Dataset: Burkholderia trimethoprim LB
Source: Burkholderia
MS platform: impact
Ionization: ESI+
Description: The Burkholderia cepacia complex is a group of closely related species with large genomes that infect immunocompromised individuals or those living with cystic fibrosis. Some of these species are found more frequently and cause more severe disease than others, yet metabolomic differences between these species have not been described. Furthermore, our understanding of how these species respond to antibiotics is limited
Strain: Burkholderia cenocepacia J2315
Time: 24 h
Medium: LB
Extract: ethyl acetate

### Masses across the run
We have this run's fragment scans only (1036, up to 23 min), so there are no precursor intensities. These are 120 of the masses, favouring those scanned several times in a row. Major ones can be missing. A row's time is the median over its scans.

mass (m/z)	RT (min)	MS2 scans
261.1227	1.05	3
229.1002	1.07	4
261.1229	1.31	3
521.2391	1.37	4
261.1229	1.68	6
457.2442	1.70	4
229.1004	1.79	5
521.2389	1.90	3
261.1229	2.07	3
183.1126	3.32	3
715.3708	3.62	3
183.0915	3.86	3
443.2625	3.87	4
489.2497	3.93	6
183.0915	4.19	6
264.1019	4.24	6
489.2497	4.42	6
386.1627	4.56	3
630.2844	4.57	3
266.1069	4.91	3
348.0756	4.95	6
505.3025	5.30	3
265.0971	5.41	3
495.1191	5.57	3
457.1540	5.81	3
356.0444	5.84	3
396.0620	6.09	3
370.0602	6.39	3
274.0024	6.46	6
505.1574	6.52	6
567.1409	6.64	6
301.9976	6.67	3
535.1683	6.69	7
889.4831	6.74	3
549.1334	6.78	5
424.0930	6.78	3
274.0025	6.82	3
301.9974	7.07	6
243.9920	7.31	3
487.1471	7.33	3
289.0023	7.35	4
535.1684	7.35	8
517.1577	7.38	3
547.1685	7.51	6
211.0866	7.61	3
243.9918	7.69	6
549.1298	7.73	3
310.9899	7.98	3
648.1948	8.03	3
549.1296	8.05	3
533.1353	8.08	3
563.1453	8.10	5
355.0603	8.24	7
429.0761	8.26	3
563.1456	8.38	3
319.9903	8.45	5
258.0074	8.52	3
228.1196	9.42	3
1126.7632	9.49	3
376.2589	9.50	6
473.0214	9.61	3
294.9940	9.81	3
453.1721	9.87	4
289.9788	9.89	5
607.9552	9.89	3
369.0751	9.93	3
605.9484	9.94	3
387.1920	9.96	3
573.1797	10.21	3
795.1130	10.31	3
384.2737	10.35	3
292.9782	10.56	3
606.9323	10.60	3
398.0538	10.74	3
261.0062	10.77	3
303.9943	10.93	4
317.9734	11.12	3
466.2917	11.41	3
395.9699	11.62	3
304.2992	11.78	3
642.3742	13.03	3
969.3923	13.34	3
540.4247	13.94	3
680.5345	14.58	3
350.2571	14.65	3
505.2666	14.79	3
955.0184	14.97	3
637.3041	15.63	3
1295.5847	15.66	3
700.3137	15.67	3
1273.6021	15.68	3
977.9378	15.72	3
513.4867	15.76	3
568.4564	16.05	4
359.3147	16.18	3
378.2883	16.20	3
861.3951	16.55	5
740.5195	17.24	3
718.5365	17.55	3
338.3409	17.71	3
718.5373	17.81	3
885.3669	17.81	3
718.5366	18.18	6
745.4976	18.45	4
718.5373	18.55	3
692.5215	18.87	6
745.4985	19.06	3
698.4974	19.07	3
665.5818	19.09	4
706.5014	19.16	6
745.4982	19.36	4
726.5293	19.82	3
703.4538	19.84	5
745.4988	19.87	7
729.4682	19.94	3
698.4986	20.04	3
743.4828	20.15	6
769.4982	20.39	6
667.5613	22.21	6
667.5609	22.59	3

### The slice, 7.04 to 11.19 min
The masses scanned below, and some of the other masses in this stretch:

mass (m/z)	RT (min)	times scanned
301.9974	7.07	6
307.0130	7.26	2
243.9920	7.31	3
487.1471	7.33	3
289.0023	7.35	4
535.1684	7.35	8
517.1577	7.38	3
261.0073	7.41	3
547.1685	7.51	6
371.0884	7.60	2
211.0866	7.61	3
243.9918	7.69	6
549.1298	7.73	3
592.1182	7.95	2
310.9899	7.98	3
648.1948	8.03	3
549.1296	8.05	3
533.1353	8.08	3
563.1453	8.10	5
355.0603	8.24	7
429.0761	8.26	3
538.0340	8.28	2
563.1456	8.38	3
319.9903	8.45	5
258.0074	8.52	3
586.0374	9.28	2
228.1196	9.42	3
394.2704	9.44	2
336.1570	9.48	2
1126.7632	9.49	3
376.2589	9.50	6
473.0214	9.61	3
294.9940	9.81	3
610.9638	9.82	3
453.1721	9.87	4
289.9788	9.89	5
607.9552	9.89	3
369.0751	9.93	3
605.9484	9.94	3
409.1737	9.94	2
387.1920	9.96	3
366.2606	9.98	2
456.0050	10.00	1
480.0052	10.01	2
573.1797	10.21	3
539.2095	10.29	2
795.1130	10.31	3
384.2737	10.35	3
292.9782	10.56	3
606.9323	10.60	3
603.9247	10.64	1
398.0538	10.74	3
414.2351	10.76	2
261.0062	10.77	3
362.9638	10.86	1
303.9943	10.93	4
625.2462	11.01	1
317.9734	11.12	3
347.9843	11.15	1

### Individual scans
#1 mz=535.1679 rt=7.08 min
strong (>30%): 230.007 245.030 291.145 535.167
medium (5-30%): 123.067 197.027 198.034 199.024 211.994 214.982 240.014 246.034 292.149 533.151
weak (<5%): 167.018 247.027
Ion formula probably C24H31N4O6S2+. This ion alone may not settle the call. Confidence 0.54.

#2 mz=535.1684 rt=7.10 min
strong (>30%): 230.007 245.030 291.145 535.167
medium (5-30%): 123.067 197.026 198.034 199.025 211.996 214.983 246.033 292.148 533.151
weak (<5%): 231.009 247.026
Ion formula probably C24H31N4O6S2+. This ion alone may not settle the call. Confidence 0.57.

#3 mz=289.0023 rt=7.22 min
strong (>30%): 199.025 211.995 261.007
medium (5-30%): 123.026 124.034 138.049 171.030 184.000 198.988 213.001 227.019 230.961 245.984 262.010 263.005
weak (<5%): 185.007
Mass differences fit CO to 261.007. C11H13O3S3+; most likely C11H12O3S3 as [M+H]+. No structure assigned. Confidence 0.84.
Chance of each structure for C11H14O4S3 [M+H-H2O]+: CSc1c(O)c(SC)c(SC)c(O)c1CC(=O)O (0.11) | none of these (0.89)

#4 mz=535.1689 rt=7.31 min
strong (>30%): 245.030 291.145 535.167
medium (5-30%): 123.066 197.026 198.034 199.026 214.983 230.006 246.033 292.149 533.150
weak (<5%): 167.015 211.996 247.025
Ion formula probably C24H31N4O6S2+. This ion alone may not settle the call. Confidence 0.54.

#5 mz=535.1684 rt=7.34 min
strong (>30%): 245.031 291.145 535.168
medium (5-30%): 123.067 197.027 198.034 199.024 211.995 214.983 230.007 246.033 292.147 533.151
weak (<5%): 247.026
Ion formula probably C24H31N4O6S2+. This ion alone may not settle the call. Confidence 0.71.

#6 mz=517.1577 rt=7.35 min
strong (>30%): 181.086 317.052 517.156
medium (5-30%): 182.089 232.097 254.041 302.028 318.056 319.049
C24H29N4O5S2+; most likely C24H28N4O5S2 as [M+H]+. No structure assigned. Confidence 0.70.

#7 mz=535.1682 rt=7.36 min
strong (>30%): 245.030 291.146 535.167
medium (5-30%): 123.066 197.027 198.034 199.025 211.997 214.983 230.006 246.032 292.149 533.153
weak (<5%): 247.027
Ion formula probably C24H31N4O6S2+. This ion alone may not settle the call. Confidence 0.71.

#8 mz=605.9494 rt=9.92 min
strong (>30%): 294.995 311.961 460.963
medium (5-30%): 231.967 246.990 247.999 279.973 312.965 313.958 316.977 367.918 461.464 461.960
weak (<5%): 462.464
Reads as inorganic or metal-containing ion. Confidence 0.80.

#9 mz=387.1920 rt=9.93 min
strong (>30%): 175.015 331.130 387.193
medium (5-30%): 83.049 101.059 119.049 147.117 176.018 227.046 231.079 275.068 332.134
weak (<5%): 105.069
Mass differences fit C4H8 to 331.130. Ion formula probably C19H32O6P+. Confidence 0.66.
Chance of each structure for C19H31O6P [M+H]+: CC(C)(C)c1ccc(OP2(=O)OCC(CO)(CO)CO2)c(C(C)(C)C)c1 (in silico) (0.18) | none of these (0.82)

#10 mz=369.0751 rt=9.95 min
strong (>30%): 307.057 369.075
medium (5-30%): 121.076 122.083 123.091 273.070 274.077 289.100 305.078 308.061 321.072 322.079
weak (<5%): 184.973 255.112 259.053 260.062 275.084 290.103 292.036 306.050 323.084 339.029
Mass differences fit CH4S to 321.072. Fragments with one fitting formula: 123.091 C7H11N2+, 121.076 C7H9N2+. Formula candidates: C15H17N2O7S+ 0.53. The first would be C15H16N2O7S as [M+H]+.

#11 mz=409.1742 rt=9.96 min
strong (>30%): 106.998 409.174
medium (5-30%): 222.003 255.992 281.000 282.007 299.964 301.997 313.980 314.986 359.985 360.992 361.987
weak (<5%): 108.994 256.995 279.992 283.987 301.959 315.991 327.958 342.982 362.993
Ion formula probably C21H26N2NaO5+. This ion alone may not settle the call.

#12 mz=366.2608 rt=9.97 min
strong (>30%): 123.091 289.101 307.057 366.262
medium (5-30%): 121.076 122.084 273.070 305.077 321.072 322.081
Ion formula probably C21H36NO4+. A better scan would help confirm this. Some main peaks are unassigned, so the spectrum may be mixed.

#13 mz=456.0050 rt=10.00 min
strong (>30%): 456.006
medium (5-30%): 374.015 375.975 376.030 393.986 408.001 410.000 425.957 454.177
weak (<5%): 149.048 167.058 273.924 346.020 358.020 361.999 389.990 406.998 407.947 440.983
Mass differences fit CH2O2 to 410.000, CH4S to 408.001. Formula candidates: C17H14NO10S2+ 0.27.

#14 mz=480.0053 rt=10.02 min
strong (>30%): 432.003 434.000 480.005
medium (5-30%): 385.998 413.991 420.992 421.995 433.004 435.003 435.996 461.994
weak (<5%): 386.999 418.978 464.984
Reads as metal adduct ion. Confidence 0.61.

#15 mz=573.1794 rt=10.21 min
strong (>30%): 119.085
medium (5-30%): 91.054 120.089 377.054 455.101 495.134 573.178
Fragments with one fitting formula: 119.085 C9H11+, 91.054 C7H7+.

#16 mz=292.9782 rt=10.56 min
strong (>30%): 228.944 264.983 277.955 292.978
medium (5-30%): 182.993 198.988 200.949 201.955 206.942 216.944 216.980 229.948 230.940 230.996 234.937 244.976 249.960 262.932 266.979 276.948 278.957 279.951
Reads as inorganic or metal-containing ion. Confidence 0.80.

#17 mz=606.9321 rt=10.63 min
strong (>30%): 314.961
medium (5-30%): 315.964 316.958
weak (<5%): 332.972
Reads as inorganic or metal-containing ion. Confidence 0.80.

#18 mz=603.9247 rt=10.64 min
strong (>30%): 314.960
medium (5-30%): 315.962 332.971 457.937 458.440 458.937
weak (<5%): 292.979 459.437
Reads as inorganic or metal-containing ion. Confidence 0.80.

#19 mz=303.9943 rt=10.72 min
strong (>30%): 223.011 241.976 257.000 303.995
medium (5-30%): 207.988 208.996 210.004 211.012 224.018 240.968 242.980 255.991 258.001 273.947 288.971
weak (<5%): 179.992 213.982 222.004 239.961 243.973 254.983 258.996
Mass differences fit CH4S to 255.991. Formula candidates: C10H10NO6S2+ 0.80. The first would be C10H9NO6S2 as [M+H]+.

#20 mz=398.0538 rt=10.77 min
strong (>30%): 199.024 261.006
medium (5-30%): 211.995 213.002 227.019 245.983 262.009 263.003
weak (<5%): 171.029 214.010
Formula candidates: C16H16NO9S+ 0.73. The first would be C16H15NO9S as [M+H]+.

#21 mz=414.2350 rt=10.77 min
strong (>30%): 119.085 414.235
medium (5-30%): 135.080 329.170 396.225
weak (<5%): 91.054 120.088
Mass differences fit H2O to 396.225. C21H33N3NaO4+; most likely C21H33N3O4 as [M+Na]+. No structure assigned. Confidence 0.82. Likely class: Benzene and substituted derivatives. This ion alone may not settle the call.

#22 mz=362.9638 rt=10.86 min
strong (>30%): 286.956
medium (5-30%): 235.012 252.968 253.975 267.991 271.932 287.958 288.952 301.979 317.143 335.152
Reads as inorganic or metal-containing ion. Confidence 0.65.

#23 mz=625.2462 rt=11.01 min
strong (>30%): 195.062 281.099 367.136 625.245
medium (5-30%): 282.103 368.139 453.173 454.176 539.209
Tentatively CC1CC(=O)OC(C)CC(=O)OC(C)CC(=O)OC(C)CC(=O)OC(C)CC(=O)OC(C)CC(=O)OC(C)CC(=O)O1 (C28H42O14, [M+Na]+). Confidence 0.59.
Chance of each structure for C28H42O14 [M+Na]+: CC1CC(=O)OC(C)CC(=O)OC(C)CC(=O)OC(C)CC(=O)OC(C)CC(=O)OC(C)CC(=O)OC(C)CC(=O)O1 (0.59) | CCC1OC(=O)C(CC)OC(=O)C(CC)OC(=O)C(CC)OC(=O)C(CC)OC(=O)C(CC)OC(=O)C(CC)OC1=O (0.06) | none of these (0.35)

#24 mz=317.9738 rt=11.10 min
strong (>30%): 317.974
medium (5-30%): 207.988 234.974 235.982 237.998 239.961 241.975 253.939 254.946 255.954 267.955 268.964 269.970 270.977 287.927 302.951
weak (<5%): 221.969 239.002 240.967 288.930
Reads as inorganic or metal-containing ion. Confidence 0.80.

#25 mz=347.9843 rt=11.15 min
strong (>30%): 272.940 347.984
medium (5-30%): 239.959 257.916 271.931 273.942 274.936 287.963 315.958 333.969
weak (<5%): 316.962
Reads as inorganic or metal-containing ion. Confidence 0.80.

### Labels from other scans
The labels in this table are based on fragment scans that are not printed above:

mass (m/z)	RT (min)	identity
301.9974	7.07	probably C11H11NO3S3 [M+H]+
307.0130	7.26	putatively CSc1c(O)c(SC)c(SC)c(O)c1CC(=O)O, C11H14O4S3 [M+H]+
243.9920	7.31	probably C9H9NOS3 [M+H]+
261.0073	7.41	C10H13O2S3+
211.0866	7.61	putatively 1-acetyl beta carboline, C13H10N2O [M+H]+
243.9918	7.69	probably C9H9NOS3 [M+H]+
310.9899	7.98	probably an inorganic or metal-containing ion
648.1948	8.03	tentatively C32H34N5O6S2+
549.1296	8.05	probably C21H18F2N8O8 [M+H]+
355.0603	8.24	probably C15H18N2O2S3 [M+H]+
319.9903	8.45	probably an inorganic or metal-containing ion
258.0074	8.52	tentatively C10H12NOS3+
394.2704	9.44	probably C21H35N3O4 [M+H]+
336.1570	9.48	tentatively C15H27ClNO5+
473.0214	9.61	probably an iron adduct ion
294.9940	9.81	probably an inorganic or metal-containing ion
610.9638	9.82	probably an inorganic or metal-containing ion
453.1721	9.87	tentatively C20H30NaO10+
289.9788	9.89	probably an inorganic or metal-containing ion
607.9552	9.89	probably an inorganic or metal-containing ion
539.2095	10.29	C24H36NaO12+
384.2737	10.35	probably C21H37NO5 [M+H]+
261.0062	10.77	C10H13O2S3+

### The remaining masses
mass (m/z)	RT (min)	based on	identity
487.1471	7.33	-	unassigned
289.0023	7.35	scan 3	probably C11H12O3S3 [M+H]+
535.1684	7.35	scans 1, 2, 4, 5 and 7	tentatively C24H31N4O6S2+
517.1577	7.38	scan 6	probably C24H28N4O5S2 [M+H]+
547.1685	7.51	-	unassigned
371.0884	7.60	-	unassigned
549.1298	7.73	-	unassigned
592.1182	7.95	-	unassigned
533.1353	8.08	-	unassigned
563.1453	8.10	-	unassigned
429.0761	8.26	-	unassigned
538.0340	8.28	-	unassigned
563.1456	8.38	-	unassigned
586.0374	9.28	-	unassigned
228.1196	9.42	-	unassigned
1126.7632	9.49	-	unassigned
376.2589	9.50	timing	probably [M+H-H2O]+ of the molecule that gives 394.2704 (C21H35N3O4)
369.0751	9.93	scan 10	unassigned
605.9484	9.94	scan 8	probably an inorganic or metal-containing ion
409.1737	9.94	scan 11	tentatively C21H26N2NaO5+
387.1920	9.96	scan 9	tentatively C19H32O6P+
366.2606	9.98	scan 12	tentatively C21H36NO4+ (the spectrum may be mixed)
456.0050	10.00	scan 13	unassigned
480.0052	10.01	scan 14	probably a metal adduct ion
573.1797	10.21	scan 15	unassigned
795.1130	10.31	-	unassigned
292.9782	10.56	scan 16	probably an inorganic or metal-containing ion
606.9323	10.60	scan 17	probably an inorganic or metal-containing ion
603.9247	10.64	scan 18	probably an inorganic or metal-containing ion
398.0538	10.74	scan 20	unassigned
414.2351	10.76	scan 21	probably C21H33N3O4 [M+Na]+
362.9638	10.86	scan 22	probably an inorganic or metal-containing ion
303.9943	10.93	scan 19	unassigned
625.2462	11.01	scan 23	tentatively CC1CC(=O)OC(C)CC(=O)OC(C)CC(=O)OC(C)CC(=O)OC(C)CC(=O)OC(C)CC(=O)OC(C)CC(=O)O1, C28H42O14 [M+Na]+, usually a lab contaminant
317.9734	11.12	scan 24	probably an inorganic or metal-containing ion
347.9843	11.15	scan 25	probably an inorganic or metal-containing ion

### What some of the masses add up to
- At 9.44 min, 2 masses probably come from one molecule, C21H35N3O4: 394.2704 [M+H]+ and 376.2589 [M+H-H2O]+.